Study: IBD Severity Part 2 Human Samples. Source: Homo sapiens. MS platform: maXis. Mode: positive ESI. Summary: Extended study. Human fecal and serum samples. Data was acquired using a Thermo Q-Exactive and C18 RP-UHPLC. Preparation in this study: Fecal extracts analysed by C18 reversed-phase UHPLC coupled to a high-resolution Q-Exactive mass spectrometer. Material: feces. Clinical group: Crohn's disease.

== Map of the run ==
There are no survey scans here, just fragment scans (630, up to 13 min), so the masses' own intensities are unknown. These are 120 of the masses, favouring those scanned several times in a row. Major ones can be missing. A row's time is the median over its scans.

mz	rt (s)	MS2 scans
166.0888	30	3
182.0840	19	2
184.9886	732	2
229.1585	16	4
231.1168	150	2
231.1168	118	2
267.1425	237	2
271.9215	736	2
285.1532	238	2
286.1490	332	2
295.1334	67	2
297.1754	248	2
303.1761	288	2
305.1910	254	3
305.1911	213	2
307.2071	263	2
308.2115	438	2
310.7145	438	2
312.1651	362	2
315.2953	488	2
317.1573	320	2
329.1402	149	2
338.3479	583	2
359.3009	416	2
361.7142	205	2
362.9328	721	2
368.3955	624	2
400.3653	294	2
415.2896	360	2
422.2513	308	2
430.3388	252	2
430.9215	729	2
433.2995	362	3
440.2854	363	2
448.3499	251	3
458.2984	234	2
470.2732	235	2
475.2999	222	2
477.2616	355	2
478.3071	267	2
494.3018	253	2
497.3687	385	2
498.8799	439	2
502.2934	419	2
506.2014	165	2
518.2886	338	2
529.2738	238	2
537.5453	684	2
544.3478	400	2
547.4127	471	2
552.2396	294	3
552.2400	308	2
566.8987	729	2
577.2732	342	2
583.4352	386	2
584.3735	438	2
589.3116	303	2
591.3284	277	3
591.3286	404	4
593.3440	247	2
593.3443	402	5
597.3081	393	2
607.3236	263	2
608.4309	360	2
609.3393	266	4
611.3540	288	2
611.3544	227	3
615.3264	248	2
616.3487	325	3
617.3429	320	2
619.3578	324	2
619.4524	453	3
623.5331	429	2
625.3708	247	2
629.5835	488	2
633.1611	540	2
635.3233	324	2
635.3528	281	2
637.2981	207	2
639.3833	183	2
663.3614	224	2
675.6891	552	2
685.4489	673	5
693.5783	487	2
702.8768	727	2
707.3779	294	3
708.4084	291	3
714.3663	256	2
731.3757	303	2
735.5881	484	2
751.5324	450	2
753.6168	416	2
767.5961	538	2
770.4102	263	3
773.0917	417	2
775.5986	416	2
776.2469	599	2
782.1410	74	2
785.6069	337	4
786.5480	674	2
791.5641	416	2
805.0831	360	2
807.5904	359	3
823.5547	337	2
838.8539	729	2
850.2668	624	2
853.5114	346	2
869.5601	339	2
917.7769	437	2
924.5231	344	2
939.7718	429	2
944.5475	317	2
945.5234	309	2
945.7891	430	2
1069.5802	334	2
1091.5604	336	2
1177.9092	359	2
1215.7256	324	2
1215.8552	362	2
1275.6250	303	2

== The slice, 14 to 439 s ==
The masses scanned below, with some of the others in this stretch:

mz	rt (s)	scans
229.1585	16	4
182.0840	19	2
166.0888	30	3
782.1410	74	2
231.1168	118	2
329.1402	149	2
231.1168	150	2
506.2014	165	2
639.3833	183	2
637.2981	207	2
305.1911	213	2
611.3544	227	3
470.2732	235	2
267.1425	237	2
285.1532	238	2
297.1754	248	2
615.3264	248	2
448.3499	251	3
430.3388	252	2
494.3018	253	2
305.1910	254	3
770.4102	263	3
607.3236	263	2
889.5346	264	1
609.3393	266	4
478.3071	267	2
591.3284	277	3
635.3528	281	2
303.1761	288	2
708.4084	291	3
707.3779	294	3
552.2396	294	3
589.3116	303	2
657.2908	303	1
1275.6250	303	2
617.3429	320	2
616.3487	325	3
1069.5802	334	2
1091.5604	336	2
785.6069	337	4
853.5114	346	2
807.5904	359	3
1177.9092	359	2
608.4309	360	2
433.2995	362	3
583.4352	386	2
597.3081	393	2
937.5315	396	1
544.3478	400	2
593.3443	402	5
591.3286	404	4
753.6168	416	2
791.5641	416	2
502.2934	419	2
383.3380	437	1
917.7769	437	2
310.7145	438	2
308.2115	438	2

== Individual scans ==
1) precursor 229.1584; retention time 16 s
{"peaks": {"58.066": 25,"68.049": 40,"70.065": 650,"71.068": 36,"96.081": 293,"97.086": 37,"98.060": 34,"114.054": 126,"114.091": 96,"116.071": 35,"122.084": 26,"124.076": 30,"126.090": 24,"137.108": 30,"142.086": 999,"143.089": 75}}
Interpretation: Likely formula C11H20N2O3 ([M+H]+, ion C11H21N2O3+). (p = 0.89).
Peak formulas, by exact mass: 142.086 C7H12NO2+ loss of C4H9NO | 114.091 C6H12NO+ | 114.054 C5H8NO2+ | 96.081 C6H10N+ | 70.065 C4H8N+

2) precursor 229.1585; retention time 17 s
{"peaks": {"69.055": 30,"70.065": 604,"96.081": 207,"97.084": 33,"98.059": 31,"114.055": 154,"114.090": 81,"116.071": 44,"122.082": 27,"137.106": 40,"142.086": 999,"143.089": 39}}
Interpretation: Likely formula C11H20N2O3 ([M+H]+, ion C11H21N2O3+). (p = 0.89).
Peak formulas, by exact mass: 142.086 C7H12NO2+ loss of C4H9NO | 137.106 C8H13N2+ loss of C3H8O3 | 116.071 C5H10NO2+ | 114.090 C6H12NO+ | 114.055 C5H8NO2+ | 96.081 C6H10N+ | 70.065 C4H8N+

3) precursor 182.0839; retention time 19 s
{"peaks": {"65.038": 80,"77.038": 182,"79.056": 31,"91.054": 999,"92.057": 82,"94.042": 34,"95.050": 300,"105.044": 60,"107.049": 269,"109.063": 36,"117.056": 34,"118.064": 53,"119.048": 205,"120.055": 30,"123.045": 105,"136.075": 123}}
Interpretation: Tentatively Tyrosine, NC(Cc1ccc(O)cc1)C(=O)O (C9H11NO3, [M+H]+). A better scan would help confirm this. (p = 0.53).
Peak formulas, by exact mass: 136.075 C8H10NO+ loss of CH2O2 | 123.045 C7H7O2+ loss of C2H5NO | 119.048 C8H7O+ loss of CH5NO2 | 118.064 C8H8N+ loss of CH2O2 + H2O | 107.049 C7H7O+ loss of C2H5NO2 | 95.050 C6H7O+ loss of C3H5NO2 | 91.054 C7H7+ loss of C2H5NO3 | 77.038 C6H5+ | 65.038 C5H5+
Candidates for C9H11NO3 [M+H]+, with the chance of each: Tyrosine, NC(Cc1ccc(O)cc1)C(=O)O, p=53% | not listed, p=47%

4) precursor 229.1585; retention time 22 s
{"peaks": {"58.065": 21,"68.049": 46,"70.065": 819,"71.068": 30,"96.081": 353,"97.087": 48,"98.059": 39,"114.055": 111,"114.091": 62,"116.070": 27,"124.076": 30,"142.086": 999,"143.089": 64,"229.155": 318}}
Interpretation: Likely formula C11H20N2O3 ([M+H]+, ion C11H21N2O3+). (p = 0.89).
Peak formulas, by exact mass: 229.155 C11H21N2O3+ (precursor) | 142.086 C7H12NO2+ loss of C4H9NO | 114.091 C6H12NO+ | 114.055 C5H8NO2+ | 96.081 C6H10N+ | 70.065 C4H8N+ | 68.049 C4H6N+

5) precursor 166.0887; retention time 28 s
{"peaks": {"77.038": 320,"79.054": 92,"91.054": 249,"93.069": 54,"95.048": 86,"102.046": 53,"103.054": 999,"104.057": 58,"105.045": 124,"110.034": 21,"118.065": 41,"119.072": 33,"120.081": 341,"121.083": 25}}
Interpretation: [M+H]+ of C9H11NO2; a weak lead is Phenylalanine, NC(Cc1ccccc1)C(=O)O or something close to it. (p = 0.52).
Peak formulas, by exact mass: 120.081 C8H10N+ loss of CH2O2 | 118.065 C8H8N+ loss of CH4O2 | 103.054 C8H7+ loss of CH5NO2 | 95.048 C6H7O+ loss of C3H5NO | 93.069 C7H9+ loss of C2H3NO2 | 91.054 C7H7+ loss of C2H5NO2 | 79.054 C6H7+ loss of C3H5NO2 | 77.038 C6H5+ loss of C3H7NO2
Candidates for C9H11NO2 [M+H]+, with the chance of each: Phenylalanine, NC(Cc1ccccc1)C(=O)O, p=35% | not listed, p=65%

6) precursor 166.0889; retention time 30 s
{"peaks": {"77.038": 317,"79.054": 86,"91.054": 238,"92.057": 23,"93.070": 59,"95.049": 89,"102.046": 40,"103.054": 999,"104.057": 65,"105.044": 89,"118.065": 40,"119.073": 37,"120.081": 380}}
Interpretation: [M+H]+ of C9H11NO2; a weak lead is Phenylalanine, NC(Cc1ccccc1)C(=O)O or something close to it. (p = 0.52).
Peak formulas, by exact mass: 120.081 C8H10N+ loss of CH2O2 | 118.065 C8H8N+ loss of CH4O2 | 103.054 C8H7+ loss of CH5NO2 | 95.049 C6H7O+ loss of C3H5NO | 93.070 C7H9+ loss of C2H3NO2 | 91.054 C7H7+ loss of C2H5NO2 | 79.054 C6H7+ loss of C3H5NO2 | 77.038 C6H5+ loss of C3H7NO2
Candidates for C9H11NO2 [M+H]+, with the chance of each: Phenylalanine, NC(Cc1ccccc1)C(=O)O, p=35% | not listed, p=65%

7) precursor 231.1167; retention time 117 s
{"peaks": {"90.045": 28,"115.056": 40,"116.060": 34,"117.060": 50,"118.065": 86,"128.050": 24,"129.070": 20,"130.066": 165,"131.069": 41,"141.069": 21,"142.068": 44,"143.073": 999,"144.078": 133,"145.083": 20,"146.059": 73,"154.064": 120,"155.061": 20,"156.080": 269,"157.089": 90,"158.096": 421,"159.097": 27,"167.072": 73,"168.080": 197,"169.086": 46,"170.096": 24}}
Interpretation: Tentatively Tetrahydroharman-3-carboxylic acid, CC1NC(C(=O)O)Cc2c1[nH]c1ccccc21 (C13H14N2O2, [M+H]+). (p = 0.50). Class: Harmala alkaloids.
Peak formulas, by exact mass: 168.080 C12H10N+ loss of CH5NO2 | 158.096 C11H12N+ loss of C2H3NO2 | 156.080 C11H10N+ loss of C2H5NO2 | 154.064 C11H8N+ loss of C2H7NO2 | 146.059 C9H8NO+ loss of C4H7NO | 130.066 C9H8N+ | 118.065 C8H8N+
Candidates for C13H14N2O2 [M+H]+, with the chance of each: Tetrahydroharman-3-carboxylic acid, CC1NC(C(=O)O)Cc2c1[nH]c1ccccc21, p=50% | not listed, p=50%

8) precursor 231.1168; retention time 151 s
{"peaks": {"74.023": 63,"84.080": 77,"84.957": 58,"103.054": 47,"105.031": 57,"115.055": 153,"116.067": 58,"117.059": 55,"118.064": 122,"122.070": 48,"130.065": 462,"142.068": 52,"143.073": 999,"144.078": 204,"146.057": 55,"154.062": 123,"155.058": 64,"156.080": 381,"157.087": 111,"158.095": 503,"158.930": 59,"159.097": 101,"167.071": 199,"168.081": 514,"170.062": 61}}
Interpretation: [M+H]+ of C13H14N2O2; a weak lead is Tetrahydroharman-3-carboxylic acid, CC1NC(C(=O)O)Cc2c1[nH]c1ccccc21 or something close to it. (p = 0.66). Class: Harmala alkaloids.
Peak formulas, by exact mass: 168.081 C12H10N+ loss of CH5NO2 | 158.095 C11H12N+ loss of C2H3NO2 | 156.080 C11H10N+ loss of C2H5NO2 | 155.058 C10H7N2+ loss of C3H8O2 | 130.065 C9H8N+ | 118.064 C8H8N+ | 115.055 C9H7+ | 103.054 C8H7+ | 84.080 C5H10N+ | 74.023 C2H4NO2+
Candidates for C13H14N2O2 [M+H]+, with the chance of each: Tetrahydroharman-3-carboxylic acid, CC1NC(C(=O)O)Cc2c1[nH]c1ccccc21, p=49% | CC1NCC(C(=O)O)c2c1[nH]c1ccccc21, p=5% | CC1NC(=O)C(O)Cc2c1[nH]c1ccccc21, p=5% | CC1c2c([nH]c3ccccc23)CNC1C(=O)O, p=4% | not listed, p=37%

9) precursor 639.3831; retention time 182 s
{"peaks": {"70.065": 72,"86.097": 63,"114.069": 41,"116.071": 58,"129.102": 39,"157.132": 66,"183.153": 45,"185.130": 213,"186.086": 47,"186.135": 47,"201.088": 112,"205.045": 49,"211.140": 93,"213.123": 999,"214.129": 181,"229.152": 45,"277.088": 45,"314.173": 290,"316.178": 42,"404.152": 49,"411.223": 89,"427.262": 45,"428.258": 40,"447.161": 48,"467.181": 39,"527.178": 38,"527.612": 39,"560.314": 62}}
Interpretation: Likely formula C30H50N6O9 ([M+H]+, ion C30H51N6O9+). (p = 0.84). Class: Polypeptides.
Peak formulas, by exact mass: 411.223 C19H31N4O6+ | 229.152 C11H21N2O3+ | 214.129 C8H16N5O2+ | 213.123 C10H17N2O3+ | 211.140 C6H19N4O4+ | 186.086 C7H12N3O3+ | 185.130 C14H17+ | 157.132 C8H17N2O+ | 116.071 C5H10NO2+ | 86.097 C5H12N+ | 70.065 C4H8N+

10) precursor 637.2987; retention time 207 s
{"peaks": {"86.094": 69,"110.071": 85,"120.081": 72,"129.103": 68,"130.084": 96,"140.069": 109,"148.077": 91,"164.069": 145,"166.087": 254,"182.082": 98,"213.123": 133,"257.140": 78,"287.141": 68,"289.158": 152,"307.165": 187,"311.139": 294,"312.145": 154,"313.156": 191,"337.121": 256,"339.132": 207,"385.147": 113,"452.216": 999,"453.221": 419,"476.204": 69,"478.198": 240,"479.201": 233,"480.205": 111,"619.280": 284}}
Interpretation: Best ion formula, uncertain: C35H42N4NaO6+. (p = 0.50).
Peak formulas, by exact mass: 619.280 C35H40N4NaO5+ loss of H2O | 257.140 C14H17N4O+ | 182.082 C9H12NO3+ | 166.087 C9H12NO2+ | 140.069 C7H10NO2+ | 129.103 C6H13N2O+ | 120.081 C8H10N+ | 110.071 C5H8N3+
Candidates for C35H42N4O6 [M+Na]+, with the chance of each: O=C(Nc1ccc(Oc2ccccc2)cc1)C1C2C=CC3(O2)C1C(=O)N(CCCN1CCOCC1)C3C(=O)NC1CCCCC1, p=40% | not listed, p=60%

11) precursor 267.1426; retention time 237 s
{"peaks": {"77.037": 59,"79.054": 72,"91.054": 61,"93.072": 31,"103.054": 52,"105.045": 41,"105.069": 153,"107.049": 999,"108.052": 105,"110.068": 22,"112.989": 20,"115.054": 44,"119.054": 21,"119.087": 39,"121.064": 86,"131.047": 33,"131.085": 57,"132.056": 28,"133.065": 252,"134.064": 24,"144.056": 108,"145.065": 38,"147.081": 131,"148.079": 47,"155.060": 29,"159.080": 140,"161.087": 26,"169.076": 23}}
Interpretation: Best ion formula, uncertain: C18H19O2+. (p = 0.80).
Peak formulas, by exact mass: 159.080 C11H11O+ | 147.081 C10H11O+ | 133.065 C9H9O+ | 131.085 C10H11+ | 121.064 C8H9O+ | 115.054 C9H7+ | 107.049 C7H7O+ | 105.069 C8H9+ | 103.054 C8H7+ | 91.054 C7H7+ | 79.054 C6H7+ | 77.037 C6H5+
Candidates for C18H22O4 [M+H-2H2O]+, with the chance of each: Enterodiol, OCC(Cc1cccc(O)c1)C(CO)Cc1cccc(O)c1, p=20% | not listed, p=80%

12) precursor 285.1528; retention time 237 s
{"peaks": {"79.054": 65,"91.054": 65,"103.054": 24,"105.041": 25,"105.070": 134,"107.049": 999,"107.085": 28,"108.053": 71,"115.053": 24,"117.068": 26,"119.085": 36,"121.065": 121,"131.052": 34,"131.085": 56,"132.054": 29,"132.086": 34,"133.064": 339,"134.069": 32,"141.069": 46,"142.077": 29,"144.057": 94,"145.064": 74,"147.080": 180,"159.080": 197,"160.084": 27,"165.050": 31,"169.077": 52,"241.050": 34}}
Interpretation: Tentatively Enterodiol, OCC(Cc1cccc(O)c1)C(CO)Cc1cccc(O)c1 (C18H22O4, [M+H-H2O]+). (p = 0.63).
Peak formulas, by exact mass: 159.080 C11H11O+ | 147.080 C10H11O+ | 145.064 C10H9O+ | 141.069 C11H9+ | 133.064 C9H9O+ | 131.085 C10H11+ | 121.065 C8H9O+ | 107.049 C7H7O+ | 105.070 C8H9+ | 91.054 C7H7+ | 79.054 C6H7+
Candidates, with the chance of each: Enterodiol, OCC(Cc1cccc(O)c1)C(CO)Cc1cccc(O)c1 as [M+H-H2O]+, p=63% | Oc1cccc(CC2COCC2Cc2cccc(O)c2)c1 as [M+H]+, p=21% | not listed, p=16%

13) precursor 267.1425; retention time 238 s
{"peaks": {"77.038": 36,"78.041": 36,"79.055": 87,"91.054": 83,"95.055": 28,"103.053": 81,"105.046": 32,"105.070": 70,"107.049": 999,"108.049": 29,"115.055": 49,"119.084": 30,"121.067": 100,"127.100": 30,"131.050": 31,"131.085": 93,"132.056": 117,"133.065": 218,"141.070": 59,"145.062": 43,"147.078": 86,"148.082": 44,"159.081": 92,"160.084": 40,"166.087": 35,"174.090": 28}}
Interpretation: Elutes with scan 12, and the two masses fit one molecule, C18H22O4, as [M+H-H2O]+ there and [M+H-2H2O]+ here. The ion is then C18H19O2+.
Peak formulas, by exact mass: 159.081 C11H11O+ | 145.062 C10H9O+ | 141.070 C11H9+ | 133.065 C9H9O+ | 131.085 C10H11+ | 115.055 C9H7+ | 107.049 C7H7O+ | 105.070 C8H9+ | 103.053 C8H7+ | 91.054 C7H7+ | 79.055 C6H7+
Candidates for C18H22O4 [M+H-2H2O]+, with the chance of each: Enterodiol, OCC(Cc1cccc(O)c1)C(CO)Cc1cccc(O)c1, p=20% | not listed, p=80%

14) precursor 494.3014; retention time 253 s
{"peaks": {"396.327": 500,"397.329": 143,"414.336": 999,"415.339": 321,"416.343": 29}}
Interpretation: Likely formula C27H43NO5S ([M+H]+, ion C27H44NO5S+). A better scan would help confirm this. (p = 0.76).
Peak formulas, by exact mass: 414.336 C27H44NO2+ loss of SO3 | 396.327 C27H42NO+ loss of H2O4S

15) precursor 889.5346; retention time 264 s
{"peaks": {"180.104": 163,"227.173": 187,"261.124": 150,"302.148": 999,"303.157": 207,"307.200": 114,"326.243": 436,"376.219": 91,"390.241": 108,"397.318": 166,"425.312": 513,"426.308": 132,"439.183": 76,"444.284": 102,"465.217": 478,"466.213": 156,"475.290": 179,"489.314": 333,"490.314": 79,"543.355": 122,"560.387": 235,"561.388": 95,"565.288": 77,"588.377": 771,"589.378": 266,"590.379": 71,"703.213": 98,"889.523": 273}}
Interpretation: [M+H]+ of C47H68N8O9; a weak lead is CC(C)CC(N)C(=O)NC(CC(C)C)C(=O)NC(C(=O)NC(C(=O)NC(Cc1ccc(O)cc1)C(=O)N1CCCC1C(=O)NC(Cc1c[nH]c2ccccc12)C(=O)O)C(C)C)C(C)C or something close to it. (p = 0.64). Class: Polypeptides.
Peak formulas, by exact mass: 889.523 C47H69N8O9+ (precursor) | 302.148 C16H20N3O3+

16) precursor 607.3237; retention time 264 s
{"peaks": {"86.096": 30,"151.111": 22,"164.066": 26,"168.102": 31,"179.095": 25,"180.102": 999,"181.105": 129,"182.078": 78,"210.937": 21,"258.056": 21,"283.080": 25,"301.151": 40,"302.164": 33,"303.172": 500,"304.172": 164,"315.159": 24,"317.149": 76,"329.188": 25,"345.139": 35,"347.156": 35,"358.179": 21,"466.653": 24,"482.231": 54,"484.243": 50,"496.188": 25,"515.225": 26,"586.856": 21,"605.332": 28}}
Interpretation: Likely formula C33H42N4O7 ([M+H]+, ion C33H43N4O7+). (p = 0.86). Class: Tetrapyrroles and derivatives.
Peak formulas, by exact mass: 304.172 C14H26NO6+ | 180.102 C10H14NO2+

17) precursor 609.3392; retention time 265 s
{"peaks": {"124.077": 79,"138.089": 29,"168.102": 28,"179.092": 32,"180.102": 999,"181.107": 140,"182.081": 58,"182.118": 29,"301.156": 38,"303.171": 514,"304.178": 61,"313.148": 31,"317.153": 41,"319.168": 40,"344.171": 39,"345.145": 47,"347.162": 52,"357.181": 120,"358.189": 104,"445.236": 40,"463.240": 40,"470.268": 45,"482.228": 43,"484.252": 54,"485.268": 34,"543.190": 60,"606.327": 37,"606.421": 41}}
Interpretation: Best ion formula, uncertain: C33H45N4O7+. (p = 0.70).
Peak formulas, by exact mass: 484.252 C30H34N3O3+ | 358.189 C23H24N3O+ | 319.168 C22H23O2+ | 317.153 C22H21O2+ | 304.178 C20H22N3+ | 182.081 C9H12NO3+ | 180.102 C10H14NO2+ | 124.077 C7H10NO+
Candidates for C33H44N4O7 [M+H]+, with the chance of each: CCC1=C(C)C(Cc2[nH]c(Cc3[nH]c(CC4NC(=O)C(C)=C4CCO)c(C)c3CCC(=O)O)c(CCC(=O)O)c2C)NC1=O, p=19% | not listed, p=81%

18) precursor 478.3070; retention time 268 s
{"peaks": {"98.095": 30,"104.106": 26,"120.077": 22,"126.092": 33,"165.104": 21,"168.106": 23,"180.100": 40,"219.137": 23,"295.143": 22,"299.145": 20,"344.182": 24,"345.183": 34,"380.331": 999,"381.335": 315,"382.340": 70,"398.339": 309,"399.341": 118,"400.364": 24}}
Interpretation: Best ion formula, uncertain: C27H44NO4S+. (p = 0.63). Class: Steroids and steroid derivatives.
Peak formulas, by exact mass: 398.339 C27H44NO+ loss of SO3 | 380.331 C27H42N+ loss of H2O4S | 180.100 C10H14NO2+

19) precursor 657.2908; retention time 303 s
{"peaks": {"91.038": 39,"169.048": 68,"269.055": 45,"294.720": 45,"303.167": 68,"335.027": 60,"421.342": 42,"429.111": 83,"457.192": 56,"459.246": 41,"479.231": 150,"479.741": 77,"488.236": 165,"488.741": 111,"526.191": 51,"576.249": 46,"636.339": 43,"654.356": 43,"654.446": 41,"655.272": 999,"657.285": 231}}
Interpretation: Best ion formula, uncertain: C34H42N4NaO8+. This ion alone may not settle the call.

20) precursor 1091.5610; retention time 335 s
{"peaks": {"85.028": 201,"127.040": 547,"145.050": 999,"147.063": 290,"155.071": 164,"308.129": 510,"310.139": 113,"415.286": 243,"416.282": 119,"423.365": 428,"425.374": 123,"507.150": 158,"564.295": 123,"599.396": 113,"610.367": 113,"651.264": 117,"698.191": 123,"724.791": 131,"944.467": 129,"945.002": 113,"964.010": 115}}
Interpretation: Best ion formula, uncertain: C53H87O23+. (p = 0.64).
Peak formulas, by exact mass: 425.374 C30H49O+ | 423.365 C30H47O+ | 415.286 C26H39O4+ | 155.071 C8H11O3+ | 147.063 C6H11O4+ | 145.050 C6H9O4+ | 127.040 C6H7O3+ | 85.028 C4H5O2+
Candidates for C53H86O23 [M+H]+, with the chance of each: Araliasaponin III, CC1(C)CCC2(C(=O)OC3OC(CO)C(O)C(O)C3O)C(O)CC3(C)C(=CCC4C5(C)CCC(OC6OCC(O)C(OC7OC(CO)C(O)C(OC8OC(CO)C(O)C(O)C8O)C7O)C6O)C(C)(C)C5CCC43C)C2C1, p=12% | CC1(C)CCC2(C(=O)OC3OC(COC4OC(CO)C(O)C(O)C4O)C(O)C(O)C3O)CCC3(C)C(=CCC4C5(C)CCC(OC6OC(CO)C(O)C(O)C6OC6OCC(O)C(O)C6O)C(C)(CO)C5CCC43C)C2C1, p=7% | CC1(C)CCC2(C(=O)OC3OC(COC4OC(CO)C(O)C(O)C4O)C(O)C(O)C3O)CCC3(C)C(=CCC4C5(C)CCC(OC6OCC(O)C(OC7OC(CO)C(O)C(O)C7O)C6O)C(C)(CO)C5CCC43C)C2C1, p=6% | CC1(C)CCC2(C(=O)OC3OC(COC4OC(CO)C(O)C(O)C4O)C(O)C(O)C3O)CCC3(C)C(=CCC4C5(C)CCC(OC6OC(CO)C(O)C(OC7OCC(O)C(O)C7O)C6O)C(C)(CO)C5CCC43C)C2C1, p=5% | CC1CC(OC2OCC(O)C(OC3OC(CO)C(O)C(O)C3O)C2OC2OC(CO)C(O)C(O)C2O)C(C)(C)C2CCC3(C)C(CC=C4C5CC(C)(C)CCC5(C(=O)OC5OC(CO)C(O)C(O)C5O)C(O)CC43C)C12, p=5% | not listed, p=65%

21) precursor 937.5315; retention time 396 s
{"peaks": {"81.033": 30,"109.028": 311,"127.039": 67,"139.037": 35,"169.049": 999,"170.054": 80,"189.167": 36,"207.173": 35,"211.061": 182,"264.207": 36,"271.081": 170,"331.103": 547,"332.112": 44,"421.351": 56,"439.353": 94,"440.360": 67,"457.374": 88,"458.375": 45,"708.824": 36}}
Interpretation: Likely formula C49H76O17 ([M+H]+, ion C49H77O17+). (p = 0.87). Class: Prenol lipids.
Peak formulas, by exact mass: 439.353 C30H47O2+ | 421.351 C23H49O6+ | 331.103 C14H19O9+ | 271.081 C12H15O7+ | 211.061 C10H11O5+ | 169.049 C8H9O4+ | 127.039 C6H7O3+ | 109.028 C6H5O2+

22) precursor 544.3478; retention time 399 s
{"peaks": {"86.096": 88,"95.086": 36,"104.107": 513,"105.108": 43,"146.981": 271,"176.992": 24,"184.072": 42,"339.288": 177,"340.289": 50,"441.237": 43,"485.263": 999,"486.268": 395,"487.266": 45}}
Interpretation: A weak lead: LPC 18:1, C26H52NO7P, [M+Na]+. (p = 0.59).
Peak formulas, by exact mass: 485.263 C23H43NaO7P+ loss of C3H9N | 441.237 C21H39NaO6P+ | 146.981 C2H5NaO4P+ | 104.107 C5H14NO+ | 86.096 C5H12N+

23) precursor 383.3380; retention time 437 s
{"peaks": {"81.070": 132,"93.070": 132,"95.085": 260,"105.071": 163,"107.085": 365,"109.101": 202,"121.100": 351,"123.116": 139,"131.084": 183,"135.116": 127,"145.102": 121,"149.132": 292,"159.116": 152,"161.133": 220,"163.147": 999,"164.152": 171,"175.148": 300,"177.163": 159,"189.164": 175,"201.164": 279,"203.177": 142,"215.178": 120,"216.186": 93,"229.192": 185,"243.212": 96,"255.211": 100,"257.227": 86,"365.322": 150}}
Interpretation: Best ion formula, uncertain: C27H43O+. (p = 0.67).
Peak formulas, by exact mass: 365.322 C27H41+ loss of H2O | 257.227 C19H29+ | 255.211 C19H27+ | 243.212 C18H27+ | 229.192 C17H25+ | 215.178 C16H23+ | 203.177 C15H23+ | 201.164 C15H21+ | 189.164 C14H21+ | 177.163 C13H21+ | 175.148 C13H19+ | 163.147 C12H19+ | 161.133 C12H17+ | 159.116 C12H15+ | 149.132 C11H17+ | 145.102 C11H13+ | 135.116 C10H15+ | 131.084 C10H11+ | 123.116 C9H15+ | 121.100 C9H13+ | 109.101 C8H13+ | 107.085 C8H11+ | 95.085 C7H11+ | 93.070 C7H9+ | 81.070 C6H9+

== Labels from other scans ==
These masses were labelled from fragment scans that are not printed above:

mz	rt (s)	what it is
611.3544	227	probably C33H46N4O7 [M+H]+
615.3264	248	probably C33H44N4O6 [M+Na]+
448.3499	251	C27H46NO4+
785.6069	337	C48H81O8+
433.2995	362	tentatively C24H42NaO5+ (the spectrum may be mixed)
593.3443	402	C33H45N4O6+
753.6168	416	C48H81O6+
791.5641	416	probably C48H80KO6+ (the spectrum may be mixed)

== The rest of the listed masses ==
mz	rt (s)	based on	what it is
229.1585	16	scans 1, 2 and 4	probably C11H20N2O3 [M+H]+
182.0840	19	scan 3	tentatively Tyrosine, C9H11NO3 [M+H]+
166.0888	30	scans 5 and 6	tentatively Phenylalanine or an isomer, C9H11NO2 [M+H]+
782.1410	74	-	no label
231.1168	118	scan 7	tentatively Tetrahydroharman-3-carboxylic acid, C13H14N2O2 [M+H]+
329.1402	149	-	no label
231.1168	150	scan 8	tentatively Tetrahydroharman-3-carboxylic acid or an isomer, C13H14N2O2 [M+H]+
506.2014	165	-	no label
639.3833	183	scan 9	probably C30H50N6O9 [M+H]+
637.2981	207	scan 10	tentatively C35H42N4NaO6+
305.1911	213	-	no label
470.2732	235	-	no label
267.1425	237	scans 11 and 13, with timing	probably [M+H-2H2O]+ of the molecule that gives 285.1532 (tentatively Enterodiol)
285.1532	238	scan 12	tentatively Enterodiol, C18H22O4 [M+H-H2O]+
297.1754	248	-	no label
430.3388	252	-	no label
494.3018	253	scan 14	probably C27H43NO5S [M+H]+
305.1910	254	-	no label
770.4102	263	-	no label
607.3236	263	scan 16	probably C33H42N4O7 [M+H]+
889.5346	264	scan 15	tentatively CC(C)CC(N)C(=O)NC(CC(C)C)C(=O)NC(C(=O)NC(C(=O)NC(Cc1ccc(O)cc1)C(=O)N1CCCC1C(=O)NC(Cc1c[nH]c2ccccc12)C(=O)O)C(C)C)C(C)C or an isomer, C47H68N8O9 [M+H]+
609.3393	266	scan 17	tentatively C33H45N4O7+
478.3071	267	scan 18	tentatively C27H44NO4S+
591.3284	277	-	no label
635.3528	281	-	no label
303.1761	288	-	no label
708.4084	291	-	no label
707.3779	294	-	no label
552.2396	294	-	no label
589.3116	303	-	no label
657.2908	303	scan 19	tentatively C34H42N4NaO8+
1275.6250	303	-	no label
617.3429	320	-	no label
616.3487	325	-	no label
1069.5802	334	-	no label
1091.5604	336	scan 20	tentatively C53H87O23+
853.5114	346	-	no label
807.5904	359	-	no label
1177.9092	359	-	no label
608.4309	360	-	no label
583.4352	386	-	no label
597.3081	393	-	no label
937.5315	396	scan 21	probably C49H76O17 [M+H]+
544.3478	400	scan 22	tentatively LPC 18:1, C26H52NO7P [M+Na]+
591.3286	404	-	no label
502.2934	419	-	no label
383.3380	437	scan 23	tentatively C27H43O+
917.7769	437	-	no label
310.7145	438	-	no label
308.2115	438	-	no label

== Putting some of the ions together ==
- At 238 s, 2 masses probably come from one molecule, tentatively Enterodiol (C18H22O4): 285.1532 [M+H-H2O]+ and 267.1425 [M+H-2H2O]+.